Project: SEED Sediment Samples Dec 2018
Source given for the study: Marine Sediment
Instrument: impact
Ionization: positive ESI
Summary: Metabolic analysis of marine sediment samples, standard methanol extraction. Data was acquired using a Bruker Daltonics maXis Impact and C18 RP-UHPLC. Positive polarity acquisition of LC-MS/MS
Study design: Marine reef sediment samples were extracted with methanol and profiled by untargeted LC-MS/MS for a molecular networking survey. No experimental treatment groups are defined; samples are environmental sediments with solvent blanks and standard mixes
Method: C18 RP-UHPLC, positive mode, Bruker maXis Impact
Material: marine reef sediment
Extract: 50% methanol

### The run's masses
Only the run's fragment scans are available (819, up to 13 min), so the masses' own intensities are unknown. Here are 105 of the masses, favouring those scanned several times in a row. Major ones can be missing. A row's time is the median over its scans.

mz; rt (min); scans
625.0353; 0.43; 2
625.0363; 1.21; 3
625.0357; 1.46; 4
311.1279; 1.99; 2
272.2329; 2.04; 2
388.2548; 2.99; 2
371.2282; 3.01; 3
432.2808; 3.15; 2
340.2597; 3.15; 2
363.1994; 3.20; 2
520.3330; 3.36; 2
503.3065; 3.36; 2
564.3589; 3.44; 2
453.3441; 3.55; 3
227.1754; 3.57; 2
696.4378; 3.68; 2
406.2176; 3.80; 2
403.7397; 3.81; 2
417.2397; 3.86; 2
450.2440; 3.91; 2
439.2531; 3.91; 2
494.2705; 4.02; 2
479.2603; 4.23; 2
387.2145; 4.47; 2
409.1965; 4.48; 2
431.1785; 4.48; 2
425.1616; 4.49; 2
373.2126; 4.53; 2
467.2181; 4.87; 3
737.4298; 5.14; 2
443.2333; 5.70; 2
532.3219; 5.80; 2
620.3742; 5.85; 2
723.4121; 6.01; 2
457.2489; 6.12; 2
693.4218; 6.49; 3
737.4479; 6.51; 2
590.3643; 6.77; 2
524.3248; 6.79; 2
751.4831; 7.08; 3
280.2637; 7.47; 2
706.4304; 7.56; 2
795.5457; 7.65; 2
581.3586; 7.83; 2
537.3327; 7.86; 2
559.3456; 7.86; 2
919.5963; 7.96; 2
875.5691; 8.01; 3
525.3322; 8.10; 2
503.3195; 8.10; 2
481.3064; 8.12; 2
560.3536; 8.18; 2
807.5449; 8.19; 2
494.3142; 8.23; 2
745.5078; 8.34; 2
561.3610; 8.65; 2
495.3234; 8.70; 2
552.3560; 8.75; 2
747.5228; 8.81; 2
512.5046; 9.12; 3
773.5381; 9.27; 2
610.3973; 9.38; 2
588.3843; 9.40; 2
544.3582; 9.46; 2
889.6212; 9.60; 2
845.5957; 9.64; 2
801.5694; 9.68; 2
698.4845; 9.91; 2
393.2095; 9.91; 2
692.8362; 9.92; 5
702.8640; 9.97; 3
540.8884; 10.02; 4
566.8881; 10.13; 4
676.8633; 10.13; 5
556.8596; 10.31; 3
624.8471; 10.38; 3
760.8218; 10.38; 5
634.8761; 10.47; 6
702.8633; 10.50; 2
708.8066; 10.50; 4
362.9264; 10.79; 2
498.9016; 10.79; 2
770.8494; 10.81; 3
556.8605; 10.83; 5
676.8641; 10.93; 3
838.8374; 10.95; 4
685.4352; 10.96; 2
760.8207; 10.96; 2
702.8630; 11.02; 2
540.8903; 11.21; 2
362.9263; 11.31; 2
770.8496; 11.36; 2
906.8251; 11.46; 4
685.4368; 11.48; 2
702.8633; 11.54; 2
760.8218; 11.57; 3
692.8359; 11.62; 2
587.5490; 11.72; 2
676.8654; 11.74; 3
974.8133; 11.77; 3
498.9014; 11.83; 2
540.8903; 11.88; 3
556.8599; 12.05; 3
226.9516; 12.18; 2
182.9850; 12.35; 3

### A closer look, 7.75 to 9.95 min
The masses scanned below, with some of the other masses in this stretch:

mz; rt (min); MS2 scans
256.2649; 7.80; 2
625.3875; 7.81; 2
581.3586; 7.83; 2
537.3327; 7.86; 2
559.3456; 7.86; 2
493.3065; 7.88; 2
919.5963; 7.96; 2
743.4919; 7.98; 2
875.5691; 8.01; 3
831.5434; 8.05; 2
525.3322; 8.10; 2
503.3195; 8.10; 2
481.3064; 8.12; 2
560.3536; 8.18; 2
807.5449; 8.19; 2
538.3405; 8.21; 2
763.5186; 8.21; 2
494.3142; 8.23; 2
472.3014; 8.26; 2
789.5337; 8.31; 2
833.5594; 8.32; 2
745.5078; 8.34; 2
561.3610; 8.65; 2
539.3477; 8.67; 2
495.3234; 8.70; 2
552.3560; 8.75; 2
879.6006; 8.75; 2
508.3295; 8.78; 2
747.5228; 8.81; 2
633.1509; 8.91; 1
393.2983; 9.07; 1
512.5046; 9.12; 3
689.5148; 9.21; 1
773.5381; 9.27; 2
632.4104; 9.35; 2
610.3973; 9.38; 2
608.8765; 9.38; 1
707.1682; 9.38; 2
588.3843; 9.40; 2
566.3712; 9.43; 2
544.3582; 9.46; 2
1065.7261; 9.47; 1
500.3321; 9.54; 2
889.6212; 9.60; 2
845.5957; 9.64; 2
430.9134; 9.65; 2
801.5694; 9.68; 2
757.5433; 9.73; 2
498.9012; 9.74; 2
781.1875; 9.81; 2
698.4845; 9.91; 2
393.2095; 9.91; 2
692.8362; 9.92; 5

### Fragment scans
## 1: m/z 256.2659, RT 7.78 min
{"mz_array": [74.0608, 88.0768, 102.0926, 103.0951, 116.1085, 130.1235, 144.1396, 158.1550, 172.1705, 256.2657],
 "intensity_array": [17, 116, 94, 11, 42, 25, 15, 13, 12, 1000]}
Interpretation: Low-mass fragments fit 172.1705 C10H22NO+, 130.1235 C7H16NO+. No confident formula. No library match.

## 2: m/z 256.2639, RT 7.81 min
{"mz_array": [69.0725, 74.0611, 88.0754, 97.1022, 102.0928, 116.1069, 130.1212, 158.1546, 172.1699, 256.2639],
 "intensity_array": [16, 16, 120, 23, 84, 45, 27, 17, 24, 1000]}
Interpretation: [M+H]+ of C16H33NO; probably Palmitamide, CCCCCCCCCCCCCCCC(N)=O or a near isomer. A better scan would help confirm this.
Candidates for C16H33NO [M+H]+, with the chance of each:
Palmitamide, CCCCCCCCCCCCCCCC(N)=O, p=0.37
N-octyloctanamide, CCCCCCCCNC(=O)CCCCCCC, p=0.23
N-(6-methylheptyl)octanamide, CCCCCCCC(=O)NCCCCCC(C)C, p=0.08
6-methyl-N-octylheptanamide, CCCCCCCCNC(=O)CCCCC(C)C, p=0.06
N-tetradecylacetamide, CCCCCCCCCCCCCCNC(C)=O, p=0.03
not listed, p=0.23
Fragment ions:
74.0611: C3H8NO+ (loss of C13H26)
88.0754: C4H10NO+ (loss of C12H24)
97.1022: C7H13+ (loss of C9H21NO)
116.1069: C6H14NO+ (loss of C10H20)
158.1546: C9H20NO+ (loss of C7H14)
172.1699: C10H22NO+ (loss of C6H12)
256.2639: C16H34NO+ precursor

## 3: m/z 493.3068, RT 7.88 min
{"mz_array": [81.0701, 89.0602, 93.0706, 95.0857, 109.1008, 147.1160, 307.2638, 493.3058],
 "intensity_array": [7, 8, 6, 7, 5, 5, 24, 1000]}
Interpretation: Tentative composition C30H41N2O4+. A better scan would help confirm this.
Fragment ions:
81.0701: C6H9+
93.0706: C7H9+
95.0857: C7H11+
109.1008: C8H13+
307.2638: C20H35O2+ (loss of C10H6N2O2)
493.3058: C30H41N2O4+ precursor

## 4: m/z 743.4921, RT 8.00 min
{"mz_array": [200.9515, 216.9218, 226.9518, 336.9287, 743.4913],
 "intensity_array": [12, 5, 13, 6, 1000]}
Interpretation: The ion is C38H72NaO12+. This ion alone may not settle the call.

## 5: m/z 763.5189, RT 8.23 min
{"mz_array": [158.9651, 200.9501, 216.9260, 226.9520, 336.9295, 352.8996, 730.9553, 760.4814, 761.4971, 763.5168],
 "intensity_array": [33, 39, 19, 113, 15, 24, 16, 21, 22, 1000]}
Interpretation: Tentative composition C38H76NaO13+. A better scan would help confirm this.

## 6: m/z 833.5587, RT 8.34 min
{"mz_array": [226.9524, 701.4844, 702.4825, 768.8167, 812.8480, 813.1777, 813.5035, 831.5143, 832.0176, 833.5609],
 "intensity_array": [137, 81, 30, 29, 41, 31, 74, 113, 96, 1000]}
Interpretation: Tentative composition C42H82NaO14+. This ion alone may not settle the call.

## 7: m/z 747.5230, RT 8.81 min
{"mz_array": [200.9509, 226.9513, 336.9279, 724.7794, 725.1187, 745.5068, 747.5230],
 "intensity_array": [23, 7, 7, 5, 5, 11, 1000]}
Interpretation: Tentative composition C38H76NaO12+. A better scan would help confirm this.

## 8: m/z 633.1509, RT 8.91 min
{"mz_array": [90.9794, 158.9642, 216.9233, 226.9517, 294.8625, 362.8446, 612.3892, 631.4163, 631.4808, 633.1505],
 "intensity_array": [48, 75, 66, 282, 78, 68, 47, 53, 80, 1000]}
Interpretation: Tentative composition C33H31Cl2N4O3S+. A better scan would help confirm this.
Candidates for C33H30Cl2N4O3S [M+H]+, with the chance of each:
Cc1cc(C)c(C2C(C#N)=C(N)N(c3ccc(Cl)c([N+](=O)[O-])c3)C3=C2C(=O)CC(C)(C)C3)cc1CSc1ccc(Cl)cc1, p=0.08
Cc1cc(CSc2ccc(Cl)cc2)c(C)c(C2C(C#N)=C(N)N(c3cc([N+](=O)[O-])ccc3Cl)C3=C2C(=O)CC(C)(C)C3)c1, p=0.04
Cc1cc(C)c(C2C(C#N)=C(N)N(c3cc([N+](=O)[O-])ccc3Cl)C3=C2C(=O)CC(C)(C)C3)cc1CSc1ccc(Cl)cc1, p=0.04
Cc1cc(C)c(C2C(C#N)=C(N)N(c3ccc(Cl)cc3[N+](=O)[O-])C3=C2C(=O)CC(C)(C)C3)cc1CSc1ccc(Cl)cc1, p=0.03
Cc1cc(CSc2ccc(Cl)cc2)c(C)c(C2C(C#N)=C(N)N(c3ccc(Cl)c([N+](=O)[O-])c3)C3=C2C(=O)CC(C)(C)C3)c1, p=0.03
not listed, p=0.78
Fragment ions:
158.9642: C6H3Cl2N+•
216.9233: C3H3Cl2N2O3S+
633.1505: C33H31Cl2N4O3S+ precursor

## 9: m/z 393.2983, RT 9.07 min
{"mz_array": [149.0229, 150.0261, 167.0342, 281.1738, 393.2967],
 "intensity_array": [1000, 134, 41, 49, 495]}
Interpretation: C22H42NaO4+; most likely C22H42O4 as [M+Na]+. No structure assigned.

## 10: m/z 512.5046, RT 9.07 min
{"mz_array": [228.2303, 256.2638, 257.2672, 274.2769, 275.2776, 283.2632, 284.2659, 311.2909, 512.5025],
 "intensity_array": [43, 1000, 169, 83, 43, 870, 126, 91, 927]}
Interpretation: The ion is C32H66NO3+. A better scan would help confirm this.
Fragment ions:
256.2638: C16H34NO+
283.2632: C18H35O2+
512.5025: C32H66NO3+ precursor

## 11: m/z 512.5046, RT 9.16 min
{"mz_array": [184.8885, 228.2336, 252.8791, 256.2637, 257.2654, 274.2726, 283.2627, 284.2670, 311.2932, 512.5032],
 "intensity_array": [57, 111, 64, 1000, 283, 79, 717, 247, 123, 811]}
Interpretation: The ion is C32H66NO3+. A better scan would help confirm this.
Fragment ions:
228.2336: C14H30NO+
256.2637: C16H34NO+
283.2627: C18H35O2+
512.5032: C32H66NO3+ precursor

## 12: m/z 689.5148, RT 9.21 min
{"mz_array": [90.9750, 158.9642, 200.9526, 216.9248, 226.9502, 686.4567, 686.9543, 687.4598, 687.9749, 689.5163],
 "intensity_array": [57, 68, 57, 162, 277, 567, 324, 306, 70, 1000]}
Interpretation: Reads as inorganic or metal-containing ion.

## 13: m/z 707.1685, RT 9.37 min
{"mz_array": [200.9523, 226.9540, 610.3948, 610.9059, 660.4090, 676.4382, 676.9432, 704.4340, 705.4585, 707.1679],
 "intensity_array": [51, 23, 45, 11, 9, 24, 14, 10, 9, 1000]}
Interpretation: Reads as siloxane background ion. A better scan would help confirm this.

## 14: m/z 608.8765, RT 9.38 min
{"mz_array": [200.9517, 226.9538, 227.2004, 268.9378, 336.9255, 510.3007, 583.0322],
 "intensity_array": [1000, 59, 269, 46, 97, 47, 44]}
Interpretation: Reads as inorganic or metal-containing ion.

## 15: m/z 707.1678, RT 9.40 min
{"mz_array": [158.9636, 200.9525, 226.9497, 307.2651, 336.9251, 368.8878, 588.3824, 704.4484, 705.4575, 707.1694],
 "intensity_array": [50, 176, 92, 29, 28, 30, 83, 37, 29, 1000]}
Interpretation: Reads as siloxane background ion. A better scan would help confirm this.

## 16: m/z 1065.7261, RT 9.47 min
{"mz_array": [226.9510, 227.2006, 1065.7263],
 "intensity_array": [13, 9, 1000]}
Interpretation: Tentative composition C56H105O18+. This ion alone may not settle the call.

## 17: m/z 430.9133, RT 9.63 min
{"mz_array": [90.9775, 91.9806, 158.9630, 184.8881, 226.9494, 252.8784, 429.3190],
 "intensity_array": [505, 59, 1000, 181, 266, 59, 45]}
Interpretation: Reads as salt cluster ion.

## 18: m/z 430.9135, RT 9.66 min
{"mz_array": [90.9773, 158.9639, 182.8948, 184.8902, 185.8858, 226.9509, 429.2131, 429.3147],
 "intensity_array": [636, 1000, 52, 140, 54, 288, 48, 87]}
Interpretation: Reads as salt cluster ion.

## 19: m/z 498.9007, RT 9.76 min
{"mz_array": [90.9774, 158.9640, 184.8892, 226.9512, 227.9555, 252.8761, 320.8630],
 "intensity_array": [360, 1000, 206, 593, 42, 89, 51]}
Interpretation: Reads as salt cluster ion.

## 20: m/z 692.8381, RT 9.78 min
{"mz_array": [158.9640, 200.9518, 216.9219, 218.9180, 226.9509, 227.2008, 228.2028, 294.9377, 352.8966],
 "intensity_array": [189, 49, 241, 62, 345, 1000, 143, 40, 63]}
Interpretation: Reads as inorganic or metal-containing ion.

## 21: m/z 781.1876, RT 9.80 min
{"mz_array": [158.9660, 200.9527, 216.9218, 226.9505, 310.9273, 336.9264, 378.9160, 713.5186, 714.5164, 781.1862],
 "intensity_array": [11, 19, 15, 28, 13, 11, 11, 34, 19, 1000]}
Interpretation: Reads as siloxane background ion. A better scan would help confirm this.

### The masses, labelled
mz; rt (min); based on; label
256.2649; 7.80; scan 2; likely Palmitamide or an isomer, C16H33NO [M+H]+, usually a lab contaminant
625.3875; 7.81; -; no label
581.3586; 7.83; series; probably an ethoxylated polymer, in a series 44.026 Da apart in neutral mass
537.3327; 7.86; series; probably an ethoxylated polymer, in a series 44.026 Da apart in neutral mass
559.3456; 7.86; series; probably an ethoxylated polymer, in a series 44.026 Da apart in neutral mass
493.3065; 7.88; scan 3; tentatively C30H41N2O4+
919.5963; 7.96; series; probably an ethoxylated polymer, in a series 44.026 Da apart in neutral mass
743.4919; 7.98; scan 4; probably C38H72NaO12+, in a PEG-type series, so probably a contaminant
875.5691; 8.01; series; probably an ethoxylated polymer, in a series 44.026 Da apart in neutral mass
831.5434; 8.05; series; probably an ethoxylated polymer, in a series 44.026 Da apart in neutral mass
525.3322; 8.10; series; probably an ethoxylated polymer, in a series 44.026 Da apart in neutral mass
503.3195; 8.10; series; probably an ethoxylated polymer, in a series 44.026 Da apart in neutral mass
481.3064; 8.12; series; probably an ethoxylated polymer, in a series 44.026 Da apart in neutral mass
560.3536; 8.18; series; probably an ethoxylated polymer, in a series 44.026 Da apart in neutral mass
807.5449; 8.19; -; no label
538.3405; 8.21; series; probably an ethoxylated polymer, in a series 44.026 Da apart in neutral mass
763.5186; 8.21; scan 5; tentatively C38H76NaO13+
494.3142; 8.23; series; probably an ethoxylated polymer, in a series 44.026 Da apart in neutral mass
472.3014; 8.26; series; probably an ethoxylated polymer, in a series 44.026 Da apart in neutral mass
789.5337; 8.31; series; probably an ethoxylated polymer, in a series 44.026 Da apart in neutral mass
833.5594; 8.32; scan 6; tentatively C42H82NaO14+, in a PEG-type series, so probably a contaminant
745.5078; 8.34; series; probably an ethoxylated polymer, in a series 44.026 Da apart in neutral mass
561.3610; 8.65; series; probably an ethoxylated polymer, in a series 44.026 Da apart in neutral mass
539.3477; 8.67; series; probably an ethoxylated polymer, in a series 44.026 Da apart in neutral mass
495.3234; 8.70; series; probably an ethoxylated polymer, in a series 44.026 Da apart in neutral mass
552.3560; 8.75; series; probably an ethoxylated polymer, in a series 44.026 Da apart in neutral mass
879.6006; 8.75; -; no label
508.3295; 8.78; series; probably an ethoxylated polymer, in a series 44.026 Da apart in neutral mass
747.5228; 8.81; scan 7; tentatively C38H76NaO12+
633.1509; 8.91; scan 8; tentatively C33H31Cl2N4O3S+
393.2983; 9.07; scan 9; probably C22H42O4 [M+Na]+
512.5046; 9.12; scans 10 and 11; probably C32H66NO3+
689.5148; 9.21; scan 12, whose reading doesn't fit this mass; no label
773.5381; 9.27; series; probably an ethoxylated polymer, in a series 44.026 Da apart in neutral mass
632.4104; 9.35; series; probably an ethoxylated polymer, in a series 44.026 Da apart in neutral mass
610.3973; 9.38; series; probably an ethoxylated polymer, in a series 44.026 Da apart in neutral mass
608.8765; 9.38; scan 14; probably an inorganic or metal-containing ion
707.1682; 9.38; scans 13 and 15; probably a siloxane background ion
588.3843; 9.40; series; probably an ethoxylated polymer, in a series 44.026 Da apart in neutral mass
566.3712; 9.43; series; probably an ethoxylated polymer, in a series 44.026 Da apart in neutral mass
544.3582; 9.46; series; probably an ethoxylated polymer, in a series 44.026 Da apart in neutral mass
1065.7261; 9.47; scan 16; tentatively C56H105O18+, in a PEG-type series, so probably a contaminant
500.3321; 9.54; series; probably an ethoxylated polymer, in a series 44.026 Da apart in neutral mass
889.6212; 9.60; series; probably an ethoxylated polymer, in a series 44.026 Da apart in neutral mass
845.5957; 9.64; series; probably an ethoxylated polymer, in a series 44.026 Da apart in neutral mass
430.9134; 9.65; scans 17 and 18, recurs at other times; probably a salt cluster ion (perhaps background, or a peak's tail)
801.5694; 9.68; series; probably an ethoxylated polymer, in a series 44.026 Da apart in neutral mass
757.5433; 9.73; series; probably an ethoxylated polymer, in a series 44.026 Da apart in neutral mass
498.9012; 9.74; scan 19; probably a salt cluster ion
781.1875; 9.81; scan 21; probably a siloxane background ion
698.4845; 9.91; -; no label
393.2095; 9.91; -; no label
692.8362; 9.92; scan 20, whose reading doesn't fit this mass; no label